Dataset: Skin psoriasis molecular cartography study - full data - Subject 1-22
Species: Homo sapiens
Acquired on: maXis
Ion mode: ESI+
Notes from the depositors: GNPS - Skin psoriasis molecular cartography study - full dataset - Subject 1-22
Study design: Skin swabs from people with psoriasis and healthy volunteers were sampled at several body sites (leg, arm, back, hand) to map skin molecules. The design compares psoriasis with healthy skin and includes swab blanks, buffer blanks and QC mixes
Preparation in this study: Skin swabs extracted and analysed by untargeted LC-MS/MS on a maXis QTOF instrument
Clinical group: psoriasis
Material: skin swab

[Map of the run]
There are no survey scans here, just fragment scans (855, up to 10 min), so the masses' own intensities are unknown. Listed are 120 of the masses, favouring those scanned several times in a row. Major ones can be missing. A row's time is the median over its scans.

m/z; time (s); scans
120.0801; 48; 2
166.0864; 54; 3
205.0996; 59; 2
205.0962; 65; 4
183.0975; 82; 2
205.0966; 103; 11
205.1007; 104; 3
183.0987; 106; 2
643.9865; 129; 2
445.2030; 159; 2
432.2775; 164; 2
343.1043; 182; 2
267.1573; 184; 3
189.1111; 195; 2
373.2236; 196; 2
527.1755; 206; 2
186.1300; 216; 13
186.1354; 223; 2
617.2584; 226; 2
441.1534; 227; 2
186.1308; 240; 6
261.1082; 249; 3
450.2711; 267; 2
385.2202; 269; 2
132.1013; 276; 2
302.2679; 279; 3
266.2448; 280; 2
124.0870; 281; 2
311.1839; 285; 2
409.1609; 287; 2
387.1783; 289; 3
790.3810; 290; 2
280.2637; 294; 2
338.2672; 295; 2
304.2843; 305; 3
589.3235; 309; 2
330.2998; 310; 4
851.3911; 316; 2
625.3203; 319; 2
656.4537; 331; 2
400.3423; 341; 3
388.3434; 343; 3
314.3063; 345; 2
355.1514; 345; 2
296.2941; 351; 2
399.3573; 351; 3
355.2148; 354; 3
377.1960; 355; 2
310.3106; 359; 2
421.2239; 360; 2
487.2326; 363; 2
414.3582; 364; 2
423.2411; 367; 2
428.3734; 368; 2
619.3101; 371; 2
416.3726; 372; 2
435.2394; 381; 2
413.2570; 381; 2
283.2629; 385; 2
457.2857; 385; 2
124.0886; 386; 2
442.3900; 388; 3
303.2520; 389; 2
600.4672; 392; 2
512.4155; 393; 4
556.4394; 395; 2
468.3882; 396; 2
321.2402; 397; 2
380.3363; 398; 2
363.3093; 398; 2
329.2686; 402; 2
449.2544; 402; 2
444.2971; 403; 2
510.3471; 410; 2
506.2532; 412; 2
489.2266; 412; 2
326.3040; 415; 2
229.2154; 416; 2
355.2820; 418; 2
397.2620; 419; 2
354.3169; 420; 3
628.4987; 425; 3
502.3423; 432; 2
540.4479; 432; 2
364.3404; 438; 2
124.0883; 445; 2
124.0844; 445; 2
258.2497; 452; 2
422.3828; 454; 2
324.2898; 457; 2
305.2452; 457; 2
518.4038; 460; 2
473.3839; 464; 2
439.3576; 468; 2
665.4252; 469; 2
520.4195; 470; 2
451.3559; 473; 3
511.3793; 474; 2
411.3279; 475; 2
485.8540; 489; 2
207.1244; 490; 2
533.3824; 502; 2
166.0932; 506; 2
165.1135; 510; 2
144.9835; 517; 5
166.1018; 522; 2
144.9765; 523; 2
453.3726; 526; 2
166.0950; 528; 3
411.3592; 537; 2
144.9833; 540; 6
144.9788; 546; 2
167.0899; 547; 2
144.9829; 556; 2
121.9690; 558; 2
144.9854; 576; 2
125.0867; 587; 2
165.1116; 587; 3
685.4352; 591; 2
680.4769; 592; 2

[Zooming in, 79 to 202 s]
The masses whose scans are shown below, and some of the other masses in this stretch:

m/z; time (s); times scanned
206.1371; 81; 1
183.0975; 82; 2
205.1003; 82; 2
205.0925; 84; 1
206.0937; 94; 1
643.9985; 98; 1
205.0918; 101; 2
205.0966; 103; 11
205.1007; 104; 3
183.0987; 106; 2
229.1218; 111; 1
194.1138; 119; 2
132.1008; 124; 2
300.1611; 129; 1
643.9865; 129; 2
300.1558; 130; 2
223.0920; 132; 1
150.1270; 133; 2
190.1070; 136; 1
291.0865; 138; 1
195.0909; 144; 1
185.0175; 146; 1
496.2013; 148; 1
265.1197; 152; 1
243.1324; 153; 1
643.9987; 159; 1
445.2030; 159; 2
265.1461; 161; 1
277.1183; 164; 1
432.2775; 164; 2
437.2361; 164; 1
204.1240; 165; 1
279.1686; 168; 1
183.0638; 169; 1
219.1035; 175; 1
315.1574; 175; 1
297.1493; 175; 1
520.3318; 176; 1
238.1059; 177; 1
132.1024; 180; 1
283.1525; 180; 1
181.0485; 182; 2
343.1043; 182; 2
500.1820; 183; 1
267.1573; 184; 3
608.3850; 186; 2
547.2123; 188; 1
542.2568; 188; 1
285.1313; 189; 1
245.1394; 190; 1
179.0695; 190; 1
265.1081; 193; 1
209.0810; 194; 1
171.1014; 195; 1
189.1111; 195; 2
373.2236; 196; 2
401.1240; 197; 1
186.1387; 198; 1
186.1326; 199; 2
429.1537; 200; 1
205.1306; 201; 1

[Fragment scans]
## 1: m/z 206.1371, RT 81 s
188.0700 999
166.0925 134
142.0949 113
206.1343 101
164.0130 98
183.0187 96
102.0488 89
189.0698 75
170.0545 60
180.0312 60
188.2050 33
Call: Composition C9H20NO4+; not identified further. This scan alone may not settle the call. Some main peaks are unassigned, so the spectrum may be mixed.

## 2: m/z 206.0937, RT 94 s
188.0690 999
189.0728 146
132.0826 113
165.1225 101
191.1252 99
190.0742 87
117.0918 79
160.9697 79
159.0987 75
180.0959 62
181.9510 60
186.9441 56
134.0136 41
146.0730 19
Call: Ion formula probably C10H12N3O2+. This scan alone may not settle the call. Some main peaks are unassigned, so the spectrum may be mixed.

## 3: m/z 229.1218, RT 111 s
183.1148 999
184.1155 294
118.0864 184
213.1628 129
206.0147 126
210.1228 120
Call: Ion formula probably C15H17O2+. This scan alone may not settle the call.

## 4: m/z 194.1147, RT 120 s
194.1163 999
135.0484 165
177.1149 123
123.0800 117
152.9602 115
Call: Composition C9H17NNaO2+; not identified further. Another ion of the same compound would help confirm this.

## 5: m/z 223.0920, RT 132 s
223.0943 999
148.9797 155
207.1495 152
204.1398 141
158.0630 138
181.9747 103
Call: Ion formula probably C10H16NaO4+. This scan alone may not settle the call.

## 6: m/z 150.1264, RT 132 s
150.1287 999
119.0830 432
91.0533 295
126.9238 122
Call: Ion formula probably C10H16N+. This scan alone may not settle the call.

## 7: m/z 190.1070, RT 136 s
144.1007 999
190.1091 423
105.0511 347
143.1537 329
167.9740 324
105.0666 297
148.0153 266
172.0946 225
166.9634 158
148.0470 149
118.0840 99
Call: Composition C8H16NO4+; not identified further.

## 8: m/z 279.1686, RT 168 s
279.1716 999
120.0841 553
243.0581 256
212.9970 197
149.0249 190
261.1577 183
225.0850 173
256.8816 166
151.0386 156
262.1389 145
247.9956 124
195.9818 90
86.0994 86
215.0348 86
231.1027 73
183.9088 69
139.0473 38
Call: Composition C15H23N2O3+; not identified further. This scan alone may not settle the call.

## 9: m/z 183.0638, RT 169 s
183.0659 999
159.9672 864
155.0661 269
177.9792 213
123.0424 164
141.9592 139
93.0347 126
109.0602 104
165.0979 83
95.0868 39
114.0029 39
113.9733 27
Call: Composition C9H11O4+; not identified further. This scan alone may not settle the call.

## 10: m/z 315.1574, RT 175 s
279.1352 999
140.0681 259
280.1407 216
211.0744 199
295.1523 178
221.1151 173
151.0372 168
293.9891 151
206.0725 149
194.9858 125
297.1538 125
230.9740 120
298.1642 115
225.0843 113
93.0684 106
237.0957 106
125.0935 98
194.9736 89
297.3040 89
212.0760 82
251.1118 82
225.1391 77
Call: Composition C19H23O4+; not identified further. This scan alone may not settle the call. Some main peaks are unassigned, so the spectrum may be mixed.

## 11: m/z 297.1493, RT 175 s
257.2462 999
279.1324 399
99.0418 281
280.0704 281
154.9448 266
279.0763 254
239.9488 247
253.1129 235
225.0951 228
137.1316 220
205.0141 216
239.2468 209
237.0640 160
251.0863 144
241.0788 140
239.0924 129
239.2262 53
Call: Ion formula probably C19H21O3+. This scan alone may not settle the call. Some main peaks are unassigned, so the spectrum may be mixed.

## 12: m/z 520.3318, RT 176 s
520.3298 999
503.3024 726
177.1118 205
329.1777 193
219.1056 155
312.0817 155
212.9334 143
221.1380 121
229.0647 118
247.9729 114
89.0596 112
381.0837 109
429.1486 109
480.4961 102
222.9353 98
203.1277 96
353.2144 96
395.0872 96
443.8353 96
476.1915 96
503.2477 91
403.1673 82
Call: Composition C22H50NO12+; not identified further. This scan alone may not settle the call.

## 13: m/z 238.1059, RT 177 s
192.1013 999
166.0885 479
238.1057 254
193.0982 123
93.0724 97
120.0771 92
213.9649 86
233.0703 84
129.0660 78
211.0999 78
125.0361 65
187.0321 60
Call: Likely formula C12H15NO4 ([M+H]+, ion C12H16NO4+). Estimated probability 0.91. Class: Carboxylic acids and derivatives. This scan alone may not settle the call.
Structure candidates for C12H15NO4 [M+H]+, most likely first: N-lactoyl-phenylalanine, CC(O)C(=O)NC(Cc1ccccc1)C(=O)O, p=0.29 | 3-hydroxypropionyl phenylalanine, O=C(CCO)NC(Cc1ccccc1)C(=O)O, p=0.05 | something else, p=0.66
Assigned peaks: m/z 238.1057 C12H16NO4+ (precursor) | m/z 192.1013 C11H14NO2+ (loss of CH2O2)

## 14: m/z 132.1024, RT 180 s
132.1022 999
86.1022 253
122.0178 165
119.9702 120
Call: Ion formula probably C6H14NO2+.

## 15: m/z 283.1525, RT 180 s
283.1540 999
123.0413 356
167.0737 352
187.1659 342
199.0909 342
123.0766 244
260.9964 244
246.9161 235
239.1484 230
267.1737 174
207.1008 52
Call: Ion formula probably C15H23O5+. This scan alone may not settle the call. Some main peaks are unassigned, so the spectrum may be mixed.

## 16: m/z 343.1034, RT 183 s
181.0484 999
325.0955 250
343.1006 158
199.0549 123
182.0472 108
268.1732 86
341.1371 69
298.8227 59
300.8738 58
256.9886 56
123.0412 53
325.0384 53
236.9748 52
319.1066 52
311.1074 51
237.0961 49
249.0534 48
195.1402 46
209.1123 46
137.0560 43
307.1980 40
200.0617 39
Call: Composition C15H19O9+; not identified further. This scan alone may not settle the call. Estimated probability 0.95.
Structure candidates for C15H20O10 [M+H-H2O]+, most likely first: COc1cc(C(=O)OCC2OC(O)C(O)C(O)C2O)cc(OC)c1O, p=0.27 | Benzoic acid + 1O, 2MeO, O-Hex, COc1cc(C(=O)OC2OC(CO)C(O)C(O)C2O)cc(OC)c1O, p=0.06 | something else, p=0.67
Assigned peaks: m/z 343.1006 C15H19O9+ (precursor) | m/z 181.0484 C9H9O4+

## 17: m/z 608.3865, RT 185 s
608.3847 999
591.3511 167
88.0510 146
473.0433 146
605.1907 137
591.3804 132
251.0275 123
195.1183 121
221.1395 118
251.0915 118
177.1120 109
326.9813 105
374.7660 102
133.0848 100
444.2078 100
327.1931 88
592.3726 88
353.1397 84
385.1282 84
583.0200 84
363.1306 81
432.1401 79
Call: Ion formula probably C26H58NO14+.

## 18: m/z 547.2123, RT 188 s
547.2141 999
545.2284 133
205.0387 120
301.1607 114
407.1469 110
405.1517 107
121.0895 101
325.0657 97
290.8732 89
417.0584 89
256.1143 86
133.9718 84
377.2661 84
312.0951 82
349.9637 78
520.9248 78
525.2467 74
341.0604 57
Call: Ion formula probably C26H36NaO11+. Another ion of the same compound would help confirm this.

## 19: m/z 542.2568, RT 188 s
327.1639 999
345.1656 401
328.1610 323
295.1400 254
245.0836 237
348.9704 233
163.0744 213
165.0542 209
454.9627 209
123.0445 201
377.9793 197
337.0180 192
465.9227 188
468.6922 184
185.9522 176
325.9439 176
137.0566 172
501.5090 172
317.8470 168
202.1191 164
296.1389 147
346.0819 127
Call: Ion formula probably C26H40NO11+. Estimated probability 0.58.
Assigned peaks: m/z 328.1610 C12H26NO9+ | m/z 327.1639 C13H27O9+ | m/z 296.1389 C19H20O3+• | m/z 295.1400 C12H23O8+ | m/z 245.0836 C17H11NO+• | m/z 165.0542 C9H9O3+ | m/z 163.0744 C10H11O2+ | m/z 123.0445 C7H7O2+

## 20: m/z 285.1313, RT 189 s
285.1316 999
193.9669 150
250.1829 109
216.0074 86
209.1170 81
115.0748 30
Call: Ion formula probably C12H22NaO6+. Another ion of the same compound would help confirm this.

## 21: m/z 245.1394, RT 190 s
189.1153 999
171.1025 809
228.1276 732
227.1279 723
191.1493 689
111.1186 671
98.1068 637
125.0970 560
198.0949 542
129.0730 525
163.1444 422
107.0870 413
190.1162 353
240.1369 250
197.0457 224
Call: Losses from the precursor: H2O to 227.1279. Fragments with one fitting formula: 125.0970 C8H13O+.

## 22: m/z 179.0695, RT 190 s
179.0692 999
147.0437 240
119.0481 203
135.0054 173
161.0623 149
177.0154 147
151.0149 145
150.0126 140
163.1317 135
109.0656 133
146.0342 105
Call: Likely formula C10H10O3 ([M+H]+, ion C10H11O3+).

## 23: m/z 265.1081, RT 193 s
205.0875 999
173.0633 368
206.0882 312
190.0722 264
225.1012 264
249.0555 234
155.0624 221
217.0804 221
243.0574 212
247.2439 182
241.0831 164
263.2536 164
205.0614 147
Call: Composition C14H17O5+; not identified further. This scan alone may not settle the call.

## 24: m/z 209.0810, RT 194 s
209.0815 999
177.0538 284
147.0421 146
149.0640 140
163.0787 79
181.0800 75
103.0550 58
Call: Likely formula C11H12O4 ([M+H]+, ion C11H13O4+).

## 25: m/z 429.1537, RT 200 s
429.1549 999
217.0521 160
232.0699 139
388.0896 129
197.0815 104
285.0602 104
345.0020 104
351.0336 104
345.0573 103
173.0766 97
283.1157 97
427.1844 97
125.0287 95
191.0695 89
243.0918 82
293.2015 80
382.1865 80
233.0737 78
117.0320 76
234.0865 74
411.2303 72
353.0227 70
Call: Ion formula probably C21H26NaO8+. This scan alone may not settle the call.

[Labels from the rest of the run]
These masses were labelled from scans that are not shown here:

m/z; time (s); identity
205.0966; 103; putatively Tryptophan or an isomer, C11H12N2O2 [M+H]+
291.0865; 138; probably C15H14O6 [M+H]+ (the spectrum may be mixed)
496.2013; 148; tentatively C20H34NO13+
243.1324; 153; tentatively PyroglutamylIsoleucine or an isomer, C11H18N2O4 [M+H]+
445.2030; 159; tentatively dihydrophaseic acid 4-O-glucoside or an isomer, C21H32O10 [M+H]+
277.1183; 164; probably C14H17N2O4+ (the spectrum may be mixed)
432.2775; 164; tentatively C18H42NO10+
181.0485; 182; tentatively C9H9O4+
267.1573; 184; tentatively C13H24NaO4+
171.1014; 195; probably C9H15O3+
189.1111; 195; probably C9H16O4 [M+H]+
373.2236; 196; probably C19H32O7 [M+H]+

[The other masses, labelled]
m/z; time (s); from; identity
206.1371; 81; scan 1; probably C9H20NO4+ (the spectrum may be mixed)
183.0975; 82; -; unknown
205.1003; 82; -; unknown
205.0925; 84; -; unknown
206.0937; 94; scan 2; tentatively C10H12N3O2+ (the spectrum may be mixed)
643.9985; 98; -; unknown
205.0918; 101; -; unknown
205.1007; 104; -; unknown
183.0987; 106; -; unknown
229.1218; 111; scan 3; tentatively C15H17O2+
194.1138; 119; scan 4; probably C9H17NNaO2+
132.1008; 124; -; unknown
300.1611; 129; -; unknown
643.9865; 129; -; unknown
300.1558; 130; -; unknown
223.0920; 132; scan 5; tentatively C10H16NaO4+
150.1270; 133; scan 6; tentatively C10H16N+
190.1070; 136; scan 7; probably C8H16NO4+
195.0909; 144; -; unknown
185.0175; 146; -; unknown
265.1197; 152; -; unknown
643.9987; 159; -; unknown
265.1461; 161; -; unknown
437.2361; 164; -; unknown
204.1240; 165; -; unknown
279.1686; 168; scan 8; probably C15H23N2O3+
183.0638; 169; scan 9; probably C9H11O4+
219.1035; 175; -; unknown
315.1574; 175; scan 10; probably C19H23O4+ (the spectrum may be mixed)
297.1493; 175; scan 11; tentatively C19H21O3+ (the spectrum may be mixed)
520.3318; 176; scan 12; probably C22H50NO12+
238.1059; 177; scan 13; probably C12H15NO4 [M+H]+
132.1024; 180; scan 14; tentatively C6H14NO2+
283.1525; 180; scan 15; tentatively C15H23O5+ (the spectrum may be mixed)
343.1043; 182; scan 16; probably C15H19O9+
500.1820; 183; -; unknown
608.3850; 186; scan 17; tentatively C26H58NO14+
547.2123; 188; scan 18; tentatively C26H36NaO11+
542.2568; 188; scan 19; tentatively C26H40NO11+
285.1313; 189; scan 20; tentatively C12H22NaO6+
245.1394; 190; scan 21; unknown
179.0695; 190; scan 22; probably C10H10O3 [M+H]+
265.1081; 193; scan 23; probably C14H17O5+
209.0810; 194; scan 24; probably C11H12O4 [M+H]+
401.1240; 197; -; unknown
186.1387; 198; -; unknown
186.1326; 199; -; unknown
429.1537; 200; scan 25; tentatively C21H26NaO8+
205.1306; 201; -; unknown